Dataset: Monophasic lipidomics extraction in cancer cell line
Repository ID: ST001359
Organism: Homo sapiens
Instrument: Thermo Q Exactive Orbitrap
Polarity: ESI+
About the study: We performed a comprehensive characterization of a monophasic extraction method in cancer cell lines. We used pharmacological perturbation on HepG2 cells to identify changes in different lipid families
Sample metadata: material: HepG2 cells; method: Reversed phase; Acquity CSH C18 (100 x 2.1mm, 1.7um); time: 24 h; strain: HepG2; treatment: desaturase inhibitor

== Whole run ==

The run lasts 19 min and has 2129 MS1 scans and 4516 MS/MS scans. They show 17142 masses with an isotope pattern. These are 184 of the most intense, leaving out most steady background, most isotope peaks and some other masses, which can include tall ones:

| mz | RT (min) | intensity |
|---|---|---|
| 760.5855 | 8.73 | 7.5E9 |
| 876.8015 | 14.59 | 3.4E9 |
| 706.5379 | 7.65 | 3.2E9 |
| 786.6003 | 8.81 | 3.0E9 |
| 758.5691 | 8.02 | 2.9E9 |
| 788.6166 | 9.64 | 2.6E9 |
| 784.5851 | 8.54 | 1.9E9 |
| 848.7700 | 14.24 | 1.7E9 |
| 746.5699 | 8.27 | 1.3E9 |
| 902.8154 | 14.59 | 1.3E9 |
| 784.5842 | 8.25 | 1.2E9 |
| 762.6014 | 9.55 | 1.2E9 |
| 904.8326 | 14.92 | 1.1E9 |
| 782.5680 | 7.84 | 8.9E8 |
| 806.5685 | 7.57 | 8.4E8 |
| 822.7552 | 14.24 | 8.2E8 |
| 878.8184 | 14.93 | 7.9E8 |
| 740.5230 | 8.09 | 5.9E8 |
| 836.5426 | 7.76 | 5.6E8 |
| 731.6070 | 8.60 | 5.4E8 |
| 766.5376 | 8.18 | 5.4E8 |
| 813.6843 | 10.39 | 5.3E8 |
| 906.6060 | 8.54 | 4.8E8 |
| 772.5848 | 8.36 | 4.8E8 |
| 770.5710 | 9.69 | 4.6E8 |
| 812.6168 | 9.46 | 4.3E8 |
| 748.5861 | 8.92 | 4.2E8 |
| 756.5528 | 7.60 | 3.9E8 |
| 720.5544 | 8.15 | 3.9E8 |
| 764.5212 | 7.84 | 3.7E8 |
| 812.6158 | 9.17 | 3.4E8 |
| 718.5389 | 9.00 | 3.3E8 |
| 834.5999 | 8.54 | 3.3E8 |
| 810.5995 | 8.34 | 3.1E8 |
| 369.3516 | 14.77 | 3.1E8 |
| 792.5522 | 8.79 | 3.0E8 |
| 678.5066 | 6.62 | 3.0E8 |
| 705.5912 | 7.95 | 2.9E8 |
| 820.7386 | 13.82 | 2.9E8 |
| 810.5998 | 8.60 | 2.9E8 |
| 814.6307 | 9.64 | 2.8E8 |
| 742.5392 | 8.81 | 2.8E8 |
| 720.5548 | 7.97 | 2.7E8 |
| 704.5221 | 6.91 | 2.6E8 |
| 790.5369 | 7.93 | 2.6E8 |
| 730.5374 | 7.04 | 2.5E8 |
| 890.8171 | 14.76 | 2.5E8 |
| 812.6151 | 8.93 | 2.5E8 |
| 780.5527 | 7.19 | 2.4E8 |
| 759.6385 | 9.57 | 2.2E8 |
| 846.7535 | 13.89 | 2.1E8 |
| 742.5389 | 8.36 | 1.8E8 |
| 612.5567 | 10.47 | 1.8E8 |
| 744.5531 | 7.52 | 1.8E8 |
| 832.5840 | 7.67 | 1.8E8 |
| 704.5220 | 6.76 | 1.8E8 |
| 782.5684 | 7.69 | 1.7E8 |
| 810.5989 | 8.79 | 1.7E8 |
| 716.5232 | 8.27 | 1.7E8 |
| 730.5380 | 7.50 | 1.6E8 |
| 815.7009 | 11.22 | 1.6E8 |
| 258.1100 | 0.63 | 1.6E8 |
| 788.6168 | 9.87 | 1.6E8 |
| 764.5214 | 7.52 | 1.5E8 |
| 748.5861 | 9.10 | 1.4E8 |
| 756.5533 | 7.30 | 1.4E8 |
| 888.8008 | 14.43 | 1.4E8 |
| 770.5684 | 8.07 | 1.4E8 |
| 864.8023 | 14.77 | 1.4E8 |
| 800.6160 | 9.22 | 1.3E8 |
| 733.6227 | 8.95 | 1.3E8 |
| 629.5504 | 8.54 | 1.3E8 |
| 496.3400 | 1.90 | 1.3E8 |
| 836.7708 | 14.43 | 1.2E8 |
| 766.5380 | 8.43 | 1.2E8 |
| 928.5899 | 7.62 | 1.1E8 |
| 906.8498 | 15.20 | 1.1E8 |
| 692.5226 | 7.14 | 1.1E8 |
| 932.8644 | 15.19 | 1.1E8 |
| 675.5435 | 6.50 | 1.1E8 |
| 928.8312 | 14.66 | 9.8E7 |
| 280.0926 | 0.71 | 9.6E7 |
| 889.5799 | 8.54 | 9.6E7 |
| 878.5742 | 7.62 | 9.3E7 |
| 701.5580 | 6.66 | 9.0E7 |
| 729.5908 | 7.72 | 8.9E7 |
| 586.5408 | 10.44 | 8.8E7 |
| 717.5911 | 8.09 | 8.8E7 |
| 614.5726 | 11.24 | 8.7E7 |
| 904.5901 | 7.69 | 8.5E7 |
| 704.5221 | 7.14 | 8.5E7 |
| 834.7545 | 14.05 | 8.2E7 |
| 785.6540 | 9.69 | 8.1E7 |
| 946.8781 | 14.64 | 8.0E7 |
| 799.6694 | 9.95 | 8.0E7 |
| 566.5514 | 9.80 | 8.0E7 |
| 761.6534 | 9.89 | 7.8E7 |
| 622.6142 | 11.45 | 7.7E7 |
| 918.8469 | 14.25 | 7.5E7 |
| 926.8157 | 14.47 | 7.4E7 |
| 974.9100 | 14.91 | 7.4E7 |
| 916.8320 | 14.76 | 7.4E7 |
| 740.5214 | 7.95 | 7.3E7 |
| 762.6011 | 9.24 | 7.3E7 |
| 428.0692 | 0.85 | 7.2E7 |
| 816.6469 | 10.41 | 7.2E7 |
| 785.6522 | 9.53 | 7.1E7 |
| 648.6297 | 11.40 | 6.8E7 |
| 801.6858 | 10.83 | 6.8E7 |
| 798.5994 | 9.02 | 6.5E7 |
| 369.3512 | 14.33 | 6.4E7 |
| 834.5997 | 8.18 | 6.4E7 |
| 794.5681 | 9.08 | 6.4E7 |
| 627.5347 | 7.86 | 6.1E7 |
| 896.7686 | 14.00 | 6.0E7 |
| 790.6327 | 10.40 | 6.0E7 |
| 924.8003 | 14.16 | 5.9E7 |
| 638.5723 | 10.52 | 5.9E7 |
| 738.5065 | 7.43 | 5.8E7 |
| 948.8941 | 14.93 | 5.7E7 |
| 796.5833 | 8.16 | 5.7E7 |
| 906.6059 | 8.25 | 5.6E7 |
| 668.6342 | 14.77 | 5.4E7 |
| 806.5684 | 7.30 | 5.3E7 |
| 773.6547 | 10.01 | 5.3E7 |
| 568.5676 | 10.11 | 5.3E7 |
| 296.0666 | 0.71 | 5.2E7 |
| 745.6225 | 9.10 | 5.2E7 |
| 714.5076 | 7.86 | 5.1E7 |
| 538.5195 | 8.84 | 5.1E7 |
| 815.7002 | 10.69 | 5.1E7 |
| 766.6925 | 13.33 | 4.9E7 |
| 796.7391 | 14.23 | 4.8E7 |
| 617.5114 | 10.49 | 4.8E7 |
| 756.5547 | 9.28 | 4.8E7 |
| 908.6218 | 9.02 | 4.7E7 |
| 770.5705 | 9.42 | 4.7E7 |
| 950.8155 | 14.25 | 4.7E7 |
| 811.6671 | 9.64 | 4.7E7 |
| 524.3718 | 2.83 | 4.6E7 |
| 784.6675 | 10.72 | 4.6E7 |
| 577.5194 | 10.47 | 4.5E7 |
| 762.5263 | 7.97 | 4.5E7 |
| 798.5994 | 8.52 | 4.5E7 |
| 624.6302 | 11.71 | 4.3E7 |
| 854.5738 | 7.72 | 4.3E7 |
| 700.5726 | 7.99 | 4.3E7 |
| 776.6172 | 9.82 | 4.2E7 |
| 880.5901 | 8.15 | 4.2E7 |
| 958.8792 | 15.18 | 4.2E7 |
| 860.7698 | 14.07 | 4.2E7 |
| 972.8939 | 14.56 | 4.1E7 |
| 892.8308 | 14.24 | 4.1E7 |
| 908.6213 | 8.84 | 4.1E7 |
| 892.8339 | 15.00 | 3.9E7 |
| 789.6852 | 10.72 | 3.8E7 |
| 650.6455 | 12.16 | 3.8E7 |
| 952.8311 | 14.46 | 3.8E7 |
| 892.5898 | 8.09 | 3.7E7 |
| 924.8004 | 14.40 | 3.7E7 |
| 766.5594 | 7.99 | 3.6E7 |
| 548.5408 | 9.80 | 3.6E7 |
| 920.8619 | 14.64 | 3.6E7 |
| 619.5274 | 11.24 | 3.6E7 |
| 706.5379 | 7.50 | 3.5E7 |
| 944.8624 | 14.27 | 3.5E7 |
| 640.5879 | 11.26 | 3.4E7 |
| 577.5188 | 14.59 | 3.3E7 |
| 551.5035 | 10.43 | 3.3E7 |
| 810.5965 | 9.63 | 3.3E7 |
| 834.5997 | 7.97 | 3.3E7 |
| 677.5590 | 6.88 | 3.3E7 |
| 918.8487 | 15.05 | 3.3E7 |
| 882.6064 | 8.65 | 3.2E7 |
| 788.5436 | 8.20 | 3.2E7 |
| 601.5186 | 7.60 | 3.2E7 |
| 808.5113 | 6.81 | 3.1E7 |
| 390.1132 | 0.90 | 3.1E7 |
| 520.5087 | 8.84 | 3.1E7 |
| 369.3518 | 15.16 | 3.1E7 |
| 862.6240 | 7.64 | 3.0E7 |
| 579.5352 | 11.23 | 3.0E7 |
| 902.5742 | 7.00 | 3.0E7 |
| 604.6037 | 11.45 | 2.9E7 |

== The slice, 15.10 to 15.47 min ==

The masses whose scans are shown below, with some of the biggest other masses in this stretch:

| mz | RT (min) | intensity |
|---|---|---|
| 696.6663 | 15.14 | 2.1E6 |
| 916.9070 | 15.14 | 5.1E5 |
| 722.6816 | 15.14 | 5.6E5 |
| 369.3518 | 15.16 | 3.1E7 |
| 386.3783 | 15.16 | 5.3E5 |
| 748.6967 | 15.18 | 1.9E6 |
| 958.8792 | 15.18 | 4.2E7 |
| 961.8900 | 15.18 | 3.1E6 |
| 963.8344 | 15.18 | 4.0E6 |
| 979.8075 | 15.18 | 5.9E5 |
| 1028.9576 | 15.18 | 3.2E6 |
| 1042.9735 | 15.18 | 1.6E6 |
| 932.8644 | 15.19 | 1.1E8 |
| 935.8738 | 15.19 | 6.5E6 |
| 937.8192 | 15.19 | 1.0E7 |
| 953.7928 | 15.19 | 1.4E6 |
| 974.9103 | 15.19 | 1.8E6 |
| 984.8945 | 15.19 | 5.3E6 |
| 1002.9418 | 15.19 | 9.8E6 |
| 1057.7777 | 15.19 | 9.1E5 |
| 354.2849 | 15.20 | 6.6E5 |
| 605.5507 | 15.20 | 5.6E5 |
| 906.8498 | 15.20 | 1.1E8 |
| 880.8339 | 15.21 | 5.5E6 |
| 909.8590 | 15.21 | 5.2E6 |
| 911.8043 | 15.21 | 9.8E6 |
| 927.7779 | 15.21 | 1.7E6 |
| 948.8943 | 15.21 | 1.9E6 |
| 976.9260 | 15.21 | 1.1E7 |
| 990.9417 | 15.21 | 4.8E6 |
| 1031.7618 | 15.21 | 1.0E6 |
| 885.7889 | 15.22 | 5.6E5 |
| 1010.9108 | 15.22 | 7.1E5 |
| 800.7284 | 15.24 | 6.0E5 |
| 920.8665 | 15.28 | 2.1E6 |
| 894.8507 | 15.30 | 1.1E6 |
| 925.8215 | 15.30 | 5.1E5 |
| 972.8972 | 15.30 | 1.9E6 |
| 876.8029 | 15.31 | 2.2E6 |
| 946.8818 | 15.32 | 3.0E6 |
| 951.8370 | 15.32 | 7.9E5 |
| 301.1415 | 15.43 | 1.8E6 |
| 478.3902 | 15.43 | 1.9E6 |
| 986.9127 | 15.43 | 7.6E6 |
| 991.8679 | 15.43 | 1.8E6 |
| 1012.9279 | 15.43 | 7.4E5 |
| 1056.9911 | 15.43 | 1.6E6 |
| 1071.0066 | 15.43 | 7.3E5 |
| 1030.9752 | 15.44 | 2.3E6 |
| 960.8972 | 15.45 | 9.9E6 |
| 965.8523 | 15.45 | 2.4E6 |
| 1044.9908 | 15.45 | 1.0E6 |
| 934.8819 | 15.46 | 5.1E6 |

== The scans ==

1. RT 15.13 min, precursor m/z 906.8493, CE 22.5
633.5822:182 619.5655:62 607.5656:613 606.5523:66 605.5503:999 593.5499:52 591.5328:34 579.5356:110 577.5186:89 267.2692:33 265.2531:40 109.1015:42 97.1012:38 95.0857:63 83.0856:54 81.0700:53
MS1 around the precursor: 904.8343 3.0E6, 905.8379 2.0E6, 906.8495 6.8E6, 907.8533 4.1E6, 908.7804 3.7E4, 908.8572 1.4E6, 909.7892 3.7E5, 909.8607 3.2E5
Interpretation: Lipid: TG 54:1 (C57H108O6, [M+NH4]+).
Annotated peaks: 81.0700 = C6H9+; 83.0856 = C6H11+; 95.0857 = C7H11+; 109.1015 = C8H13+; 577.5186 = C37H69O4+; 579.5356 = C37H71O4+; 593.5499 = C38H73O4+; 605.5503 = C39H73O4+; 607.5656 = C39H75O4+; 619.5655 = C40H75O4+; 633.5822 = C41H77O4+

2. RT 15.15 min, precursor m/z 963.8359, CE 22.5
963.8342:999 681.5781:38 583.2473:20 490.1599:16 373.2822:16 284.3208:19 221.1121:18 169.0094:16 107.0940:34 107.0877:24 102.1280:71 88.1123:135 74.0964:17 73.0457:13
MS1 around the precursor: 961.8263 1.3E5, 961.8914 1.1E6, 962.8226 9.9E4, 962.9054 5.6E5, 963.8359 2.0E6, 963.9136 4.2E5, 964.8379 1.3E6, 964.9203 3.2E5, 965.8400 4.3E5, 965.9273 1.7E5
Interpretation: The ion is C61H112NaO6+. This ion alone may not settle the call.

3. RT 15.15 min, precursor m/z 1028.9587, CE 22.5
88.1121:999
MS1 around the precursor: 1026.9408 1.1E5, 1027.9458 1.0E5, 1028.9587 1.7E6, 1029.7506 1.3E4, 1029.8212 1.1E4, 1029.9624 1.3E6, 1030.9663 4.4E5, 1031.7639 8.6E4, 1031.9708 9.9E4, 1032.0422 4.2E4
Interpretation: Best ion formula, uncertain: C66H126NO6+. Confidence 0.72.

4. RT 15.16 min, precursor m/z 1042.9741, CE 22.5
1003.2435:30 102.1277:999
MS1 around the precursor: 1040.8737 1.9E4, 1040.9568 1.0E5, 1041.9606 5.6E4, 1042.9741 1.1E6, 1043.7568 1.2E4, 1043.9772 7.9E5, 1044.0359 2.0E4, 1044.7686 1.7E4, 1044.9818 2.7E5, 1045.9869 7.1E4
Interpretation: Best ion formula, uncertain: C67H128NO6+. Confidence 0.61.

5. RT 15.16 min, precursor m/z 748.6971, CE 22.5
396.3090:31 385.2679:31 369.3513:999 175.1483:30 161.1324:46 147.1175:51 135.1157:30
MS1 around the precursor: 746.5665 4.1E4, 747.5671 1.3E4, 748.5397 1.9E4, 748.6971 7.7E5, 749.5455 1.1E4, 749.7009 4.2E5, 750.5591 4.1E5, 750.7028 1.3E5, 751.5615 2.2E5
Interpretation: CE 24:3, C51H86O2, [M+NH4]+; cholesteryl ester by its class-specific fragments. The chain is known only by its carbons and double bonds.
Annotated peaks: 147.1175 = C11H15+; 161.1324 = C12H17+; 369.3513 = C27H45+

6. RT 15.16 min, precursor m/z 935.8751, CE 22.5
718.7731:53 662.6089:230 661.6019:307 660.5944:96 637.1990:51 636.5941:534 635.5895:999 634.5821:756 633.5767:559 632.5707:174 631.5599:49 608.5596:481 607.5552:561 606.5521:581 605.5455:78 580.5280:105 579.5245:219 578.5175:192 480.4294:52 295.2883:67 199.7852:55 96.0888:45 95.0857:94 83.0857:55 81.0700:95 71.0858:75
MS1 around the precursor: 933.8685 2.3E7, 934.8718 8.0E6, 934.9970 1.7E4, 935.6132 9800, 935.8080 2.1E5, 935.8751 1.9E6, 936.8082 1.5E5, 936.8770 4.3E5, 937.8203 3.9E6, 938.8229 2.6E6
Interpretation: The ion is C58H115N2O6+. This ion alone may not settle the call. Confidence 0.98.
Annotated peaks: 71.0858 = C5H11+; 81.0700 = C6H9+; 83.0857 = C6H11+; 95.0857 = C7H11+; 578.5175 = C36H68NO4+; 605.5455 = C34H73N2O6+; 608.5596 = C38H74NO4+; 631.5599 = C36H75N2O6+; 633.5767 = C36H77N2O6+; 636.5941 = C40H78NO4+; 661.6019 = C42H79NO4+•; 662.6089 = C42H80NO4+

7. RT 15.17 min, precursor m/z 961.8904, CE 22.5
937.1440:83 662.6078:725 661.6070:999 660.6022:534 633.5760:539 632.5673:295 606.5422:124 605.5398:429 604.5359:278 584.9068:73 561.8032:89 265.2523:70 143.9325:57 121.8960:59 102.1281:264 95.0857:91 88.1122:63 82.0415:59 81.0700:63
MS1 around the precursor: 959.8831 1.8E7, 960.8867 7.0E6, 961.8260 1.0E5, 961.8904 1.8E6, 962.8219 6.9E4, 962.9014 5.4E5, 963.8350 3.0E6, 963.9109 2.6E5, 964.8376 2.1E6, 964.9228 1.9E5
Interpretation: The ion is C60H117N2O6+. This ion alone may not settle the call. Confidence 0.91.
Annotated peaks: 81.0700 = C6H9+; 88.1122 = C5H14N+; 95.0857 = C7H11+; 102.1281 = C6H16N+; 265.2523 = C18H33O+; 605.5398 = C38H71NO4+•; 633.5760 = C36H77N2O6+; 661.6070 = C38H81N2O6+; 662.6078 = C42H80NO4+

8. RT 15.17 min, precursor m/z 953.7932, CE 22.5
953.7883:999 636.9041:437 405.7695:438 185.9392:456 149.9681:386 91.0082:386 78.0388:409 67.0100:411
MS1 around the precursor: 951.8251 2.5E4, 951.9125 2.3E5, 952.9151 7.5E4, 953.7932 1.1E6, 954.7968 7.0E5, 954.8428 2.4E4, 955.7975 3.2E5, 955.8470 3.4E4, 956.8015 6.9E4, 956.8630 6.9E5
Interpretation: The ion is C59H110KO6+. This ion alone may not settle the call. Much of the strong signal is not assigned to this ion.

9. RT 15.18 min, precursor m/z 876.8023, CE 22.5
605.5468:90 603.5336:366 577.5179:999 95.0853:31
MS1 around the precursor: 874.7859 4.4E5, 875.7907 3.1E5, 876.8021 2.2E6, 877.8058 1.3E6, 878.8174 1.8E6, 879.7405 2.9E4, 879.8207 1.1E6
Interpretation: Lipid: TG 52:2 (C55H102O6, [M+NH4]+). Sum composition; the individual chains are not resolved.
Annotated peaks: 577.5179 = C37H69O4+; 603.5336 = C39H71O4+; 605.5468 = C39H73O4+

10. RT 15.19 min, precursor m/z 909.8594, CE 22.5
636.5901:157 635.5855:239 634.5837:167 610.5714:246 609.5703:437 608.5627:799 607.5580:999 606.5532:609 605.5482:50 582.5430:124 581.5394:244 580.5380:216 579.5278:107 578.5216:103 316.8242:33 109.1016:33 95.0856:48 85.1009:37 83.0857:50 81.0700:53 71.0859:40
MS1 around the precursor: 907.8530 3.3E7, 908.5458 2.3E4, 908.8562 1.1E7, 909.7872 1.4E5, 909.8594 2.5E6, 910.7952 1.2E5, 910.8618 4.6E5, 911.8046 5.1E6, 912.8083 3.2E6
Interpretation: The ion is C56H113N2O6+. This ion alone may not settle the call.

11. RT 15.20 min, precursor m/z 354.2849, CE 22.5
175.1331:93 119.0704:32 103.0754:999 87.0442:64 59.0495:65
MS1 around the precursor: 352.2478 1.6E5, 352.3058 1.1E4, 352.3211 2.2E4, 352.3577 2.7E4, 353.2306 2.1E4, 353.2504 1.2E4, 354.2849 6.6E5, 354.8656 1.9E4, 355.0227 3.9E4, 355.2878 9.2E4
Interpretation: Ion C17H40NO6+, likely [M+NH4]+ of C17H36O6; structure open. Confidence 0.93. Class: Organooxygen compounds.
Annotated peaks: 59.0495 = C3H7O+; 87.0442 = C4H7O2+; 103.0754 = C5H11O2+; 175.1331 = C9H19O3+
Ranked candidates for C17H36O6 [M+NH4]+: CCCCOCCOCCOCOCCOCCOCCCC (0.24); none of these (0.76)

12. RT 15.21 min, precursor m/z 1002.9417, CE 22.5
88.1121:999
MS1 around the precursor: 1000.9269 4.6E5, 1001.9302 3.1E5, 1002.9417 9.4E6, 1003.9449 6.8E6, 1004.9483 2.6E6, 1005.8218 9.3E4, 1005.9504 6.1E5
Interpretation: Best ion formula, uncertain: C64H124NO6+. This scan alone may not settle the call. Confidence 0.74.

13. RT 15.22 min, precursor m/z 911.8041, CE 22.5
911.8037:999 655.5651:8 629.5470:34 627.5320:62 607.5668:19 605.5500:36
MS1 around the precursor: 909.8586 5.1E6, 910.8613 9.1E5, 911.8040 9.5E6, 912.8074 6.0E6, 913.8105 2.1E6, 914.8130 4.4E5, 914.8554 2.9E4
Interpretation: Appears at about the same time as scan 1, and the two masses fit one molecule, C57H108O6, as [M+NH4]+ there and [M+Na]+ here. That would make the ion C57H108NaO6+.
Annotated peaks: 627.5320 = C39H72NaO4+; 655.5651 = C41H76NaO4+; 911.8037 = C57H108NaO6+ precursor

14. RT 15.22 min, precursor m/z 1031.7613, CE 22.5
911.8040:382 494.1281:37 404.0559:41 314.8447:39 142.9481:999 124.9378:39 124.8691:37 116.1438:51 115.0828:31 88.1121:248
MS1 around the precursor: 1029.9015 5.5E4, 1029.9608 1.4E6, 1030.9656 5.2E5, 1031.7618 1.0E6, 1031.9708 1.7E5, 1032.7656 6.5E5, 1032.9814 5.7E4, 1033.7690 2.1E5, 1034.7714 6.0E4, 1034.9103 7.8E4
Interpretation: Fragments with one fitting formula: 116.1438 C7H18N+, 88.1121 C5H14N+. No confident formula. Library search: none.

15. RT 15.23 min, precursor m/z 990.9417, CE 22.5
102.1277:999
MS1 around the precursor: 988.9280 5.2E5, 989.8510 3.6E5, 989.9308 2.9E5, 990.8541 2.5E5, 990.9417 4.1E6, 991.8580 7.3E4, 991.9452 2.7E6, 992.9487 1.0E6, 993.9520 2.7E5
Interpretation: Best ion formula, uncertain: C63H124NO6+. This scan alone may not settle the call. Confidence 0.77.

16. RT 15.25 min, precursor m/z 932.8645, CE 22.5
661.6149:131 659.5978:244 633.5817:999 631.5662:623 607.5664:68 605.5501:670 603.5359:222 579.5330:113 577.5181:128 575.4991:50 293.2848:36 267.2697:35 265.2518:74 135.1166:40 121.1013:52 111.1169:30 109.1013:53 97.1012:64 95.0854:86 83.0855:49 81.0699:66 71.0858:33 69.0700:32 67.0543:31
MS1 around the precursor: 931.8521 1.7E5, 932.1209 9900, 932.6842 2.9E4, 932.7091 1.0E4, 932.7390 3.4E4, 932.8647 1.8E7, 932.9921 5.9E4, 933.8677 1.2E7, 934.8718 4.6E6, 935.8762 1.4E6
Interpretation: Elutes with scan 8, and together they fit one molecule, C59H110O6, as [M+K]+ there and [M+NH4]+ here. Lipid: TG 56:2 (C59H110O6, [M+NH4]+). Sum composition; the individual chains are not resolved.
Annotated peaks: 81.0699 = C6H9+; 83.0855 = C6H11+; 95.0854 = C7H11+; 97.1012 = C7H13+; 109.1013 = C8H13+; 121.1013 = C9H13+; 135.1166 = C10H15+; 265.2518 = C18H33O+; 577.5181 = C37H69O4+; 579.5330 = C37H71O4+; 603.5359 = C39H71O4+; 605.5501 = C39H73O4+; 607.5664 = C39H75O4+; 631.5662 = C41H75O4+; 633.5817 = C41H77O4+; 659.5978 = C43H79O4+; 661.6149 = C43H81O4+

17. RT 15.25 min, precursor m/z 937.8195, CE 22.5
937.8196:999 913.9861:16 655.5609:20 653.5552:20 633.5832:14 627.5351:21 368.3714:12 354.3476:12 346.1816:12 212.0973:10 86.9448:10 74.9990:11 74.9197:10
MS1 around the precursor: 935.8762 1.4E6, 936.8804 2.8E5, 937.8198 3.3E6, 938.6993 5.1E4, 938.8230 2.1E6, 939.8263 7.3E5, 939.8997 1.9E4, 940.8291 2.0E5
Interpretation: Appears at about the same time as scan 16, and together they fit one molecule, C59H110O6, as [M+NH4]+ there and [M+Na]+ here. That would make the ion C59H110NaO6+.

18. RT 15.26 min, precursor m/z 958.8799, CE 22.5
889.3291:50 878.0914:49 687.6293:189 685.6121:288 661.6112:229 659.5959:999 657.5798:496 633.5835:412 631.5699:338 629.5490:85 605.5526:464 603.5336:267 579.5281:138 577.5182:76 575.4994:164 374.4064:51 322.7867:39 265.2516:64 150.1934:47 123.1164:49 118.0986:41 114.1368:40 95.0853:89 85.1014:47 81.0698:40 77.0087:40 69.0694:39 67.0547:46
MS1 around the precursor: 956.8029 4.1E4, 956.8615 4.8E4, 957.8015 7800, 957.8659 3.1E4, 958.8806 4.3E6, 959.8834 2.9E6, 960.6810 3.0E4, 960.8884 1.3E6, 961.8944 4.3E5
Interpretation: Comes out with scan 2, and the two masses fit one molecule, C61H112O6, as [M+Na]+ there and [M+NH4]+ here. triacylglycerol; TG 58:3; C61H112O6; [M+NH4]+.
Annotated peaks: 67.0547 = C5H7+; 85.1014 = C6H13+; 95.0853 = C7H11+; 123.1164 = C9H15+; 265.2516 = C18H33O+; 577.5182 = C37H69O4+; 603.5336 = C39H71O4+; 605.5526 = C39H73O4+; 629.5490 = C41H73O4+; 633.5835 = C41H77O4+; 657.5798 = C43H77O4+; 659.5959 = C43H79O4+; 661.6112 = C43H81O4+; 685.6121 = C45H81O4+; 687.6293 = C45H83O4+

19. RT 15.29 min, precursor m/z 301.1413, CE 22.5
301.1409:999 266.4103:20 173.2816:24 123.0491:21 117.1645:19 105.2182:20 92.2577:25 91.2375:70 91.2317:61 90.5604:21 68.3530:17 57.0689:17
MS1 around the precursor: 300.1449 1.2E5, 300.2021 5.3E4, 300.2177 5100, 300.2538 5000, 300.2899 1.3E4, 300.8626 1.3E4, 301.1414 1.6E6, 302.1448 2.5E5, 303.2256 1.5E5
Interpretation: The ion is C16H22NaO4+. This ion alone may not settle the call.

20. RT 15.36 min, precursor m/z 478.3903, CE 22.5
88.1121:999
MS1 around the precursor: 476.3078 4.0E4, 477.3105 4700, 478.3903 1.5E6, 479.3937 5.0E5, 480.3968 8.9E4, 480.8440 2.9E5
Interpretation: The ion is C29H52NO4+. Confidence 0.97.
Annotated peaks: 88.1121 = C5H14N+

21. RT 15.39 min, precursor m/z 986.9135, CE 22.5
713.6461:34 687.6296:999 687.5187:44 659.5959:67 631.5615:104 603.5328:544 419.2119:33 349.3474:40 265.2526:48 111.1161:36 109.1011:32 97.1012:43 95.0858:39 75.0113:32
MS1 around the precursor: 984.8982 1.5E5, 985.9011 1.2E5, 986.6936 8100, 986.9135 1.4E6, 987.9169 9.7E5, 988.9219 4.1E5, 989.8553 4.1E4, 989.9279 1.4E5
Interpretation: Lipid: TG 60:3 (C63H116O6, [M+NH4]+). Sum composition; the individual chains are not resolved.
Annotated peaks: 97.1012 = C7H13+; 265.2526 = C18H33O+; 349.3474 = C24H45O+; 603.5328 = C39H71O4+; 659.5959 = C43H79O4+; 687.6296 = C45H83O4+

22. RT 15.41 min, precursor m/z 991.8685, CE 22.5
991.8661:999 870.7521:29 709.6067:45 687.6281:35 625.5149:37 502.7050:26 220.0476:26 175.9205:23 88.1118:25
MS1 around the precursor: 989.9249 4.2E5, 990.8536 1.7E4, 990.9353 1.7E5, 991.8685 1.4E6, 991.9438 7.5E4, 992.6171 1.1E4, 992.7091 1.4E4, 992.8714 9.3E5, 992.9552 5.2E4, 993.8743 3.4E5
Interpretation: Appears at about the same time as scan 21, and together they fit one molecule, C63H116O6, as [M+NH4]+ there and [M+Na]+ here. Going by this scan only: Best ion formula, uncertain: C65H115O6+. This scan alone may not settle the call.

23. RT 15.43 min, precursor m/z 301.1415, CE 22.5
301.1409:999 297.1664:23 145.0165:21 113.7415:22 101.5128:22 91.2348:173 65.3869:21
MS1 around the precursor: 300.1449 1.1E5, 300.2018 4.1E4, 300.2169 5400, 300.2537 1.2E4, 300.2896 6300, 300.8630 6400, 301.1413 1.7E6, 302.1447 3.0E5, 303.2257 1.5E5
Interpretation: The ion is C16H22NaO4+. This ion alone may not settle the call.

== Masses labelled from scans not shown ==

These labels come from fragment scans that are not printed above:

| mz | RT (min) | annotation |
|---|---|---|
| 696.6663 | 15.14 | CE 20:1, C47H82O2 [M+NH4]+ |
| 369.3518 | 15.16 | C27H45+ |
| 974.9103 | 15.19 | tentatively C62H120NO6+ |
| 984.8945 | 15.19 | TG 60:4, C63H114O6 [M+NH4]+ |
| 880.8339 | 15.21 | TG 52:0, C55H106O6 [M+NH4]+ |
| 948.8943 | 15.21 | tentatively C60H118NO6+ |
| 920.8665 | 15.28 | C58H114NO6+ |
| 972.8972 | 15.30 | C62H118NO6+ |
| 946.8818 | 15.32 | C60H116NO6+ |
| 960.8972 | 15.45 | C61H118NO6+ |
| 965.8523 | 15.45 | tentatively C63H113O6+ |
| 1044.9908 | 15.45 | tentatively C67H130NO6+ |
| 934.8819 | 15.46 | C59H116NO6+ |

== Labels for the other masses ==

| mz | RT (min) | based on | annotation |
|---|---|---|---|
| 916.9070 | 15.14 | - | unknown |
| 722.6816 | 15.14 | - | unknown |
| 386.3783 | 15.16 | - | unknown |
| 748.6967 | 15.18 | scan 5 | CE 24:3, C51H86O2 [M+NH4]+ |
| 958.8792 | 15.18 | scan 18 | TG 58:3, C61H112O6 [M+NH4]+ |
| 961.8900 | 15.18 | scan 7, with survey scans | probably an isotope peak of 958.8792, and not the ion that its scan alone suggests |
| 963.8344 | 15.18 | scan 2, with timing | probably [M+Na]+ of the molecule that gives 958.8792 (TG 58:3) |
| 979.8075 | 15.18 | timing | probably [M+K]+ of the molecule that gives 958.8792 (TG 58:3) |
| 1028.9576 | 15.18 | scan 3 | tentatively C66H126NO6+ |
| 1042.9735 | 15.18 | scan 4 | tentatively C67H128NO6+ |
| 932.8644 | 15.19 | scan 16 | TG 56:2, C59H110O6 [M+NH4]+ |
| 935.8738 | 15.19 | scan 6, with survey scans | probably an isotope peak of 932.8644, and not the ion that its scan alone suggests |
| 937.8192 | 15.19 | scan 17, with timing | probably [M+Na]+ of the molecule that gives 932.8644 (TG 56:2) |
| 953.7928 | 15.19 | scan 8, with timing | probably [M+K]+ of the molecule that gives 932.8644 (TG 56:2) |
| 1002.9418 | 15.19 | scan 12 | tentatively C64H124NO6+ |
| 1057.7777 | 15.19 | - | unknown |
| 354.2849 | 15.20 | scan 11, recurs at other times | probably C17H36O6 [M+NH4]+ (perhaps background, or a peak's tail) |
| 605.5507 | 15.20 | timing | probably an in-source fragment of the molecule that gives 906.8498 (TG 54:1) |
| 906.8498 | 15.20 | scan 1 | TG 54:1, C57H108O6 [M+NH4]+ |
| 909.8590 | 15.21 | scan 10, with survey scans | probably an isotope peak of 906.8498, and not the ion that its scan alone suggests |
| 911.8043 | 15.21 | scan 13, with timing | probably [M+Na]+ of the molecule that gives 906.8498 (TG 54:1) |
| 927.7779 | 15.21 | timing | probably [M+K]+ of the molecule that gives 906.8498 (TG 54:1) |
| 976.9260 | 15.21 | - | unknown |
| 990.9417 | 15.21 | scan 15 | tentatively C63H124NO6+ |
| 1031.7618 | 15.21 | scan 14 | unknown |
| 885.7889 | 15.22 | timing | probably [M+Na]+ of the molecule that gives 880.8339 (TG 52:0) |
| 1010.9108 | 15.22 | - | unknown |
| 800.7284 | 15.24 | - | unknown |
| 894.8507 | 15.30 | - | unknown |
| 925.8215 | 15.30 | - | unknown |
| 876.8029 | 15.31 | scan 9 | TG 52:2, C55H102O6 [M+NH4]+ |
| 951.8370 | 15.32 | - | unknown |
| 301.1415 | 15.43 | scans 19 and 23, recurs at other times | probably C16H22NaO4+ (perhaps background, or a peak's tail) |
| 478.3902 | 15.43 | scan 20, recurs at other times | C29H52NO4+ (perhaps background, or a peak's tail) |
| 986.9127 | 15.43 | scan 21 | TG 60:3, C63H116O6 [M+NH4]+ |
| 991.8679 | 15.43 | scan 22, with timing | tentatively C65H115O6+, though it may just be [M+Na]+ of the molecule that gives 986.9127 (TG 60:3) |
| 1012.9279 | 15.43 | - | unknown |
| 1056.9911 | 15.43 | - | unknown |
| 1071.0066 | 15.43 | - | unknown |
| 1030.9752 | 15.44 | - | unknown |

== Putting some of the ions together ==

- At 15.18 min, 3 masses probably come from one molecule, TG 58:3 (C61H112O6): 958.8792 [M+NH4]+, 963.8344 [M+Na]+ and 979.8075 [M+K]+.
- At 15.19 min, 3 masses probably come from one molecule, TG 56:2 (C59H110O6): 932.8644 [M+NH4]+, 937.8192 [M+Na]+ and 953.7928 [M+K]+.
- At 15.20 min, 4 masses probably come from one molecule, TG 54:1 (C57H108O6): 906.8498 [M+NH4]+, 911.8043 [M+Na]+, 927.7779 [M+K]+ and 605.5507 fragment.
- At 15.21 min, 2 masses probably come from one molecule, TG 52:0 (C55H106O6): 880.8339 [M+NH4]+ and 885.7889 [M+Na]+.